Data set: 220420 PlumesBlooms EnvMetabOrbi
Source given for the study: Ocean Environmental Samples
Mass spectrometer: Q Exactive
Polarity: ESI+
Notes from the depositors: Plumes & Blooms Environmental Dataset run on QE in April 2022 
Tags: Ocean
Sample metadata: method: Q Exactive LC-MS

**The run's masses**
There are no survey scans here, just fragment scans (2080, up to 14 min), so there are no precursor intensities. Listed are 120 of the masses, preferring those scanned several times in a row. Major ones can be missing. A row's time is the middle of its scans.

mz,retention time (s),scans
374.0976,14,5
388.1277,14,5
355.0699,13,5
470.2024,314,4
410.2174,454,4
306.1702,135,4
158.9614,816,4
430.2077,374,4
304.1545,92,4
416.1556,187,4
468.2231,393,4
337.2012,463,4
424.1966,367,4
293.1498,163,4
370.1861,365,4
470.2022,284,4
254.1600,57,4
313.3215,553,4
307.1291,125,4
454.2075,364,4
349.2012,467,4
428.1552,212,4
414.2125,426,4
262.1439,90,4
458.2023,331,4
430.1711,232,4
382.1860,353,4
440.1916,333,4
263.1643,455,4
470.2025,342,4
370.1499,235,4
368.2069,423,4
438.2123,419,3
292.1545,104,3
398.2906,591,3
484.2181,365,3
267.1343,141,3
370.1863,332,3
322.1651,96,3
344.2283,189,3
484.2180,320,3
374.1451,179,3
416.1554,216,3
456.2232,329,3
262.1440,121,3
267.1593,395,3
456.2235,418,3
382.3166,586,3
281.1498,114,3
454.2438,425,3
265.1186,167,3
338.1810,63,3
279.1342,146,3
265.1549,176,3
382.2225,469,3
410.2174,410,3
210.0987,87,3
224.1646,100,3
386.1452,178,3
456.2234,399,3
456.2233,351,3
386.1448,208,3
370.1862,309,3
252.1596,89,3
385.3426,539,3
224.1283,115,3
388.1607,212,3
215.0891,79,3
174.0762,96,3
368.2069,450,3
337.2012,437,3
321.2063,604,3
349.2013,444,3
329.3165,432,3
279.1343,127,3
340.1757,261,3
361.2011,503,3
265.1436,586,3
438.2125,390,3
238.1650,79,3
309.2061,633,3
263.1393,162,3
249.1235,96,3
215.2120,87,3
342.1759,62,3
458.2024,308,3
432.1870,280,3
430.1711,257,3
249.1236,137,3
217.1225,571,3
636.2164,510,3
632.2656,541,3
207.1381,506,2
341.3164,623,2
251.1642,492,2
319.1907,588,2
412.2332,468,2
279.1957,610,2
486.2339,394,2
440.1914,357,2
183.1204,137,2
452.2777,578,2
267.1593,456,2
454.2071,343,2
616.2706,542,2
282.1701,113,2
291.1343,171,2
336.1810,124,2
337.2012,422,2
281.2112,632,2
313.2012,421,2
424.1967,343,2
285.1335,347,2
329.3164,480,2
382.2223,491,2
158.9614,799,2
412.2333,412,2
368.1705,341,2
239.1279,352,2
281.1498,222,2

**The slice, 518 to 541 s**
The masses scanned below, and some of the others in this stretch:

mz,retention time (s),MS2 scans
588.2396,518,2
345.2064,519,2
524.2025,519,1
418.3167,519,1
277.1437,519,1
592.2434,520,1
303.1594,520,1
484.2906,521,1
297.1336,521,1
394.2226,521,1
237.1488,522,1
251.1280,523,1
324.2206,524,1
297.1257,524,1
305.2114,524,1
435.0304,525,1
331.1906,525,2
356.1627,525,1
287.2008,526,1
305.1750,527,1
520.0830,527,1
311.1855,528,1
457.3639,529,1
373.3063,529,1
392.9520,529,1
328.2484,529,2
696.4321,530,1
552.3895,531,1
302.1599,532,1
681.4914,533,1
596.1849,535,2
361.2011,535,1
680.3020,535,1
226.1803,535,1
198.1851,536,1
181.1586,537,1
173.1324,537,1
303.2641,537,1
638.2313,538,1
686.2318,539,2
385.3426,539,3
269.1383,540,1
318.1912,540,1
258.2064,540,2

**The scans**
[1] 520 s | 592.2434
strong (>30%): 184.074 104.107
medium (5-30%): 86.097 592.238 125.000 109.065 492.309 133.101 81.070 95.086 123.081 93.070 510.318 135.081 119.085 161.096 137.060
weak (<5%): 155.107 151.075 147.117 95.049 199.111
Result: Candidate ion formulas, none certain: C26H44NO10P2+, score 0.51. Assuming C26H44NO10P2+: fragment formulas: 199.111 C14H15O+, 184.074 C5H15NO4P+, 161.096 C11H13O+, 155.107 C9H15O2+, 151.075 C9H11O2+, 147.117 C11H15+, 137.060 C8H9O2+, 135.081 C9H11O+, 133.101 C10H13+, 125.000 C2H6O4P+, 123.081 C8H11O+, 119.085 C9H11+, 109.065 C7H9O+, 104.107 C5H14NO+, 95.086 C7H11+, 95.049 C6H7O+, 93.070 C7H9+, 86.097 C5H12N+, 81.070 C6H9+.

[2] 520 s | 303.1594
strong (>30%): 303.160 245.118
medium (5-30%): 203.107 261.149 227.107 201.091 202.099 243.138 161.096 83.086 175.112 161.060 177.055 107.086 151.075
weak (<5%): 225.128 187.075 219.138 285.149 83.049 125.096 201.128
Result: Composition C18H23O4+; not identified further. Estimated probability 1.00.
Peak assignments:
- m/z 303.160 C18H23O4+ (precursor)
- m/z 285.149 C18H21O3+ loss of H2O
- m/z 261.149 C16H21O3+ loss of C2H2O
- m/z 245.118 C15H17O3+ loss of C3H6O
- m/z 243.138 C16H19O2+ loss of C2H4O2
- m/z 227.107 C15H15O2+ loss of C3H8O2
- m/z 225.128 C16H17O+ loss of C2H6O3
- m/z 219.138 C14H19O2+ loss of C4H4O2
- m/z 203.107 C13H15O2+
- m/z 202.099 C13H14O2+•
- m/z 201.128 C14H17O+
- m/z 201.091 C13H13O2+
- m/z 187.075 C12H11O2+
- m/z 177.055 C10H9O3+
- m/z 175.112 C12H15O+
- m/z 161.096 C11H13O+
- m/z 161.060 C10H9O2+
- m/z 151.075 C9H11O2+
- m/z 125.096 C8H13O+
- m/z 107.086 C8H11+
- m/z 83.086 C6H11+
- m/z 83.049 C5H7O+

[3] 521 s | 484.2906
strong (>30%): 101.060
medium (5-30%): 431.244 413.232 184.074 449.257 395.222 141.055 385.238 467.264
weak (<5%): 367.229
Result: Ion C25H42NO8+, likely [M+NH4]+ of C25H38O8; structure open. Estimated probability 0.94.
Peak assignments:
- m/z 467.264 C25H39O8+ loss of NH3
- m/z 431.244 C25H35O6+ loss of 2 H2O + NH3
- m/z 413.232 C25H33O5+
- m/z 395.222 C25H31O4+
- m/z 385.238 C24H33O4+
- m/z 141.055 C7H9O3+
- m/z 101.060 C5H9O2+

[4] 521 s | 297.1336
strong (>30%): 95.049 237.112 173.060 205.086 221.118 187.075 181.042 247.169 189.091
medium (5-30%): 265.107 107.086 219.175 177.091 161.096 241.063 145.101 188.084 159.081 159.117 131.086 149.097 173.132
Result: Mass differences fit CH4O to 265.107, C2H4O2 to 237.112. Small ions: 159.117 C12H15+, 149.097 C10H13O+, 145.101 C11H13+, 131.086 C10H11+, 107.086 C8H11+, 95.049 C6H7O+. Candidate ion formulas, none certain: C15H21O6+, score 0.38. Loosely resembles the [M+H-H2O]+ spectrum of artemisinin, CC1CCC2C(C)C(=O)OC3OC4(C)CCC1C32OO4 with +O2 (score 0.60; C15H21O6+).

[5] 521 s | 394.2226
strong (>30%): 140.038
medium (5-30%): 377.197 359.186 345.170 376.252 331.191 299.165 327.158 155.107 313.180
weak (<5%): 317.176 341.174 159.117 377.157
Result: Ion C21H32NO6+, likely [M+NH4]+ of C21H28O6; structure open. Some main peaks are unassigned, so the spectrum may be mixed.

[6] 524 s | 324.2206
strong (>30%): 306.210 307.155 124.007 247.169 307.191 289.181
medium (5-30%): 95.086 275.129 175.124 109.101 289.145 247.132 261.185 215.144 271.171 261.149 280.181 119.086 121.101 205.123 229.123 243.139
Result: Composition C15H34NO4S+; not identified further. A better scan would help confirm this.

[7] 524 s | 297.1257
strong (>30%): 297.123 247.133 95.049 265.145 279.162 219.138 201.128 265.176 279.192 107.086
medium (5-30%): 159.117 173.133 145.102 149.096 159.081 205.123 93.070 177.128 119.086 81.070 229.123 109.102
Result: Small ions: 173.133 C13H17+, 159.117 C12H15+, 149.096 C10H13O+, 145.102 C11H13+, 119.086 C9H11+, 109.102 C8H13+, 107.086 C8H11+, 95.049 C6H7O+, 93.070 C7H9+, 81.070 C6H9+.

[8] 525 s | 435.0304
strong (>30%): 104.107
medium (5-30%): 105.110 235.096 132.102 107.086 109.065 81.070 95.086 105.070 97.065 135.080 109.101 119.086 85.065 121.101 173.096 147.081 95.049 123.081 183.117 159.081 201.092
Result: Small ions: 135.080 C9H11O+, 132.102 C6H14NO2+, 123.081 C8H11O+, 121.101 C9H13+, 119.086 C9H11+, 109.101 C8H13+, 109.065 C7H9O+, 107.086 C8H11+, 105.070 C8H9+, 104.107 C5H14NO+, 97.065 C6H9O+, 95.086 C7H11+, 95.049 C6H7O+, 85.065 C5H9O+, 81.070 C6H9+. Often a marker: 104.107 (choline); isomers are possible. Candidate ion formulas, none certain: C17H16BrN4O5+, score 0.09.

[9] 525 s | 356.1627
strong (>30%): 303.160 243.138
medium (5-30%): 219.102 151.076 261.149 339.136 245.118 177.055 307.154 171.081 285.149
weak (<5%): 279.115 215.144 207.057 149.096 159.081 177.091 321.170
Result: Tentative composition C18H27ClNO4+. Estimated probability 0.76.
Peak assignments:
- m/z 339.136 C18H24ClO4+ loss of NH3
- m/z 279.115 C16H20ClO2+ loss of C2H7NO2
- m/z 261.149 C16H21O3+ loss of C2H6ClNO
- m/z 245.118 C15H17O3+
- m/z 243.138 C16H19O2+
- m/z 219.102 C13H15O3+
- m/z 215.144 C15H19O+
- m/z 207.057 C12H12ClO+
- m/z 177.091 C11H13O2+
- m/z 177.055 C10H9O3+
- m/z 171.081 C12H11O+
- m/z 159.081 C11H11O+
- m/z 151.076 C9H11O2+
- m/z 149.096 C10H13O+

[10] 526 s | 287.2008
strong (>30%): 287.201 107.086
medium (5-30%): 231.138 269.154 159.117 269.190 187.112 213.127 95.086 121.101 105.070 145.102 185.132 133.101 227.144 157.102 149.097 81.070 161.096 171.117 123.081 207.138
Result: Composition C19H27O2+; not identified further. Estimated probability 1.00.
Peak assignments:
- m/z 287.201 C19H27O2+ (precursor)
- m/z 269.190 C19H25O+ loss of H2O
- m/z 231.138 C15H19O2+ loss of C4H8
- m/z 227.144 C16H19O+ loss of C3H8O
- m/z 213.127 C15H17O+ loss of C4H10O
- m/z 207.138 C13H19O2+ loss of C6H8
- m/z 187.112 C13H15O+
- m/z 185.132 C14H17+
- m/z 171.117 C13H15+
- m/z 161.096 C11H13O+
- m/z 159.117 C12H15+
- m/z 157.102 C12H13+
- m/z 149.097 C10H13O+
- m/z 145.102 C11H13+
- m/z 133.101 C10H13+
- m/z 123.081 C8H11O+
- m/z 121.101 C9H13+
- m/z 107.086 C8H11+
- m/z 105.070 C8H9+
- m/z 95.086 C7H11+
- m/z 81.070 C6H9+

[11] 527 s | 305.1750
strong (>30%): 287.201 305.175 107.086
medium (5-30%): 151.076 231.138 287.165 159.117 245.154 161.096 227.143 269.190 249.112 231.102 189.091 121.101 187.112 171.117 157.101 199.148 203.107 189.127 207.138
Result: Composition C18H25O4+; not identified further. Estimated probability 1.00.
Peak assignments:
- m/z 305.175 C18H25O4+ (precursor)
- m/z 287.165 C18H23O3+ loss of H2O
- m/z 249.112 C14H17O4+ loss of C4H8
- m/z 245.154 C16H21O2+ loss of C2H4O2
- m/z 231.138 C15H19O2+ loss of C3H6O2
- m/z 231.102 C14H15O3+ loss of C4H10O
- m/z 227.143 C16H19O+ loss of C2H6O3
- m/z 207.138 C13H19O2+ loss of C5H6O2
- m/z 203.107 C13H15O2+
- m/z 199.148 C15H19+
- m/z 189.127 C13H17O+
- m/z 189.091 C12H13O2+
- m/z 187.112 C13H15O+
- m/z 171.117 C13H15+
- m/z 161.096 C11H13O+
- m/z 159.117 C12H15+
- m/z 157.101 C12H13+
- m/z 151.076 C9H11O2+
- m/z 121.101 C9H13+
- m/z 107.086 C8H11+

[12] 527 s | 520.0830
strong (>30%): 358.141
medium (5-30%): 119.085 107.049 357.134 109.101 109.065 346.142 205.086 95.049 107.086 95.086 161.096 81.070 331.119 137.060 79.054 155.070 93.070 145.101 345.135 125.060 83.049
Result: Small ions: 155.070 C8H11O3+, 145.101 C11H13+, 137.060 C8H9O2+, 125.060 C7H9O2+, 119.085 C9H11+, 109.101 C8H13+, 109.065 C7H9O+, 107.086 C8H11+, 107.049 C7H7O+, 95.086 C7H11+, 95.049 C6H7O+, 93.070 C7H9+, 83.049 C5H7O+, 81.070 C6H9+, 79.054 C6H7+.

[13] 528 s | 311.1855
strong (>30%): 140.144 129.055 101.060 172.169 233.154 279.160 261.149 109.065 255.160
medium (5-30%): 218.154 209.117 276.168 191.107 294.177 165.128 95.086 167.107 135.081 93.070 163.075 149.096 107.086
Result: Tentative composition C17H27O5+. A better scan would help confirm this. Estimated probability 0.89.
Peak assignments:
- m/z 279.160 C16H23O4+ loss of CH4O
- m/z 261.149 C16H21O3+
- m/z 255.160 C14H23O4+ loss of C3H4O
- m/z 233.154 C15H21O2+ loss of C2H6O3
- m/z 209.117 C12H17O3+
- m/z 191.107 C12H15O2+
- m/z 167.107 C10H15O2+
- m/z 165.128 C11H17O+
- m/z 163.075 C10H11O2+
- m/z 149.096 C10H13O+
- m/z 135.081 C9H11O+
- m/z 129.055 C6H9O3+
- m/z 109.065 C7H9O+
- m/z 107.086 C8H11+
- m/z 101.060 C5H9O2+
- m/z 95.086 C7H11+
- m/z 93.070 C7H9+

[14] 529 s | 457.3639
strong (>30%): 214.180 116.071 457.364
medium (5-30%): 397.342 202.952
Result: Ion C25H49N2O5+, likely [M+H]+ of C25H48N2O5; structure open. Estimated probability 0.71.
Peak assignments:
- m/z 457.364 C25H49N2O5+ (precursor)
- m/z 397.342 C23H45N2O3+ loss of C2H4O2
- m/z 214.180 C12H24NO2+
- m/z 116.071 C5H10NO2+

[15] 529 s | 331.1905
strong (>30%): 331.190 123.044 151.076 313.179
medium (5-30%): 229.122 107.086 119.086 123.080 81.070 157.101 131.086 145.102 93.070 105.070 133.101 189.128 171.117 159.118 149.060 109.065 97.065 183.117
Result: Composition C20H27O4+; not identified further. Estimated probability 1.00.
Peak assignments:
- m/z 331.190 C20H27O4+ (precursor)
- m/z 313.179 C20H25O3+ loss of H2O
- m/z 229.122 C15H17O2+
- m/z 189.128 C13H17O+
- m/z 183.117 C14H15+
- m/z 171.117 C13H15+
- m/z 157.101 C12H13+
- m/z 151.076 C9H11O2+
- m/z 149.060 C9H9O2+
- m/z 145.102 C11H13+
- m/z 133.101 C10H13+
- m/z 131.086 C10H11+
- m/z 123.080 C8H11O+
- m/z 123.044 C7H7O2+
- m/z 119.086 C9H11+
- m/z 109.065 C7H9O+
- m/z 107.086 C8H11+
- m/z 105.070 C8H9+
- m/z 97.065 C6H9O+
- m/z 93.070 C7H9+
- m/z 81.070 C6H9+

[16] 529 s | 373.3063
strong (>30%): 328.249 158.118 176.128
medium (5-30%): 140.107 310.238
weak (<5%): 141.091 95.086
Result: Tentative composition C20H41N2O4+. Estimated probability 0.71.
Peak assignments:
- m/z 328.249 C18H34NO4+ loss of C2H7N
- m/z 310.238 C18H32NO3+
- m/z 176.128 C8H18NO3+
- m/z 158.118 C8H16NO2+
- m/z 141.091 C8H13O2+
- m/z 140.107 C8H14NO+
- m/z 95.086 C7H11+

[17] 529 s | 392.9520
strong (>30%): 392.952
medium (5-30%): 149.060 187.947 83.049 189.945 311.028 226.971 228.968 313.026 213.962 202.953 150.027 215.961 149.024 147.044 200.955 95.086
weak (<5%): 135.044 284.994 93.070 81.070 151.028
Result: Small ions: 95.086 C7H11+, 93.070 C7H9+, 83.049 C5H7O+, 81.070 C6H9+.

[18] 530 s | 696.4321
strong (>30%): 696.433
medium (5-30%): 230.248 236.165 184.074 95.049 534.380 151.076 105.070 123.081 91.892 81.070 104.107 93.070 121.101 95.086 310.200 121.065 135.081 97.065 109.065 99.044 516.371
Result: Mass differences fit C6H10O5 to 534.380. Candidate ion formulas, none certain: C37H62NO11+, score 0.72. Assuming C37H62NO11+: fragments: 534.380 C31H52NO6+, 236.165 C14H22NO2+, 230.248 C14H32NO+, 151.076 C9H11O2+, 135.081 C9H11O+, 123.081 C8H11O+, 121.101 C9H13+, 121.065 C8H9O+, 109.065 C7H9O+, 105.070 C8H9+, 99.044 C5H7O2+, 97.065 C6H9O+, 95.086 C7H11+, 95.049 C6H7O+, 93.070 C7H9+, 81.070 C6H9+.

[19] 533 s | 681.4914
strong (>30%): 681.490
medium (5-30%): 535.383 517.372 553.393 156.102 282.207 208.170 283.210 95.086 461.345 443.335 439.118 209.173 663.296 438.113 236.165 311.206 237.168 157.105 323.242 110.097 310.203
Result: Small ions: 156.102 C8H14NO2+, 110.097 C7H12N+, 95.086 C7H11+.

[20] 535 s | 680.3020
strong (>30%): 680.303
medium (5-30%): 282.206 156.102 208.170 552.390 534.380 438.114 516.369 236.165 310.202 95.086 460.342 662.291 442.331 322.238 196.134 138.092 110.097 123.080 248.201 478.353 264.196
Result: Mass differences fit H2O to 662.291. Small ions: 156.102 C8H14NO2+, 138.092 C8H12NO+, 123.080 C8H11O+, 110.097 C7H12N+, 95.086 C7H11+.

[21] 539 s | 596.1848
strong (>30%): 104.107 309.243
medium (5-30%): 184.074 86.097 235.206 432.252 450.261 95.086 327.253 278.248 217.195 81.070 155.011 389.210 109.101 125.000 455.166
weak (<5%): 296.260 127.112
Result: Small ions: 109.101 C8H13+, 104.107 C5H14NO+, 95.086 C7H11+, 86.097 C5H12N+, 81.070 C6H9+. Often a marker: 104.107 (choline); isomers are possible.

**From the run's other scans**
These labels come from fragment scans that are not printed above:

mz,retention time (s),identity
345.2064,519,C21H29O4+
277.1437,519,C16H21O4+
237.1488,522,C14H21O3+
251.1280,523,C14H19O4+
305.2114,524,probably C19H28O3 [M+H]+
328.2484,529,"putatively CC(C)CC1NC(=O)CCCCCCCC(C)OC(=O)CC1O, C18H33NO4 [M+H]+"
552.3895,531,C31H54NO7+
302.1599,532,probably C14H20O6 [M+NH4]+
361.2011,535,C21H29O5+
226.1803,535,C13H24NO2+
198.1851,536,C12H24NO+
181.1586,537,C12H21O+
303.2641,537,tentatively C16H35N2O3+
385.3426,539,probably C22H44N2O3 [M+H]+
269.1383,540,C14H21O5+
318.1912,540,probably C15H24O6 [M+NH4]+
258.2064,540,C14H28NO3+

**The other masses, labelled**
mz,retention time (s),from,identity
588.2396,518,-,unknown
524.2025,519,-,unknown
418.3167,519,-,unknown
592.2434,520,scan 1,unknown
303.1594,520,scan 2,C18H23O4+
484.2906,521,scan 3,probably C25H38O8 [M+NH4]+
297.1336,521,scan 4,unknown
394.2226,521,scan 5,probably C21H28O6 [M+NH4]+ (the spectrum may be mixed)
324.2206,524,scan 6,probably C15H34NO4S+
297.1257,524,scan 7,unknown
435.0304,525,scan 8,unknown
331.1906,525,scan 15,C20H27O4+
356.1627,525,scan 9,tentatively C18H27ClNO4+
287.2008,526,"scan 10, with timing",probably [M+H-H2O]+ of the molecule that gives 305.2114 (C19H28O3)
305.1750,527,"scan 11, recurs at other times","C18H25O4+ (perhaps background, or a peak's tail)"
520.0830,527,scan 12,unknown
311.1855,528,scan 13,tentatively C17H27O5+
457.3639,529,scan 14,probably C25H48N2O5 [M+H]+
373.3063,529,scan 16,tentatively C20H41N2O4+
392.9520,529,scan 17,unknown
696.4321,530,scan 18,unknown
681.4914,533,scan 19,unknown
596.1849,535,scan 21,unknown
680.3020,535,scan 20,unknown
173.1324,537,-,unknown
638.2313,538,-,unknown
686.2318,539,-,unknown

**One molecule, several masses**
- At 524 s, 2 masses probably come from one molecule, C19H28O3: 305.2114 [M+H]+ and 287.2008 [M+H-H2O]+.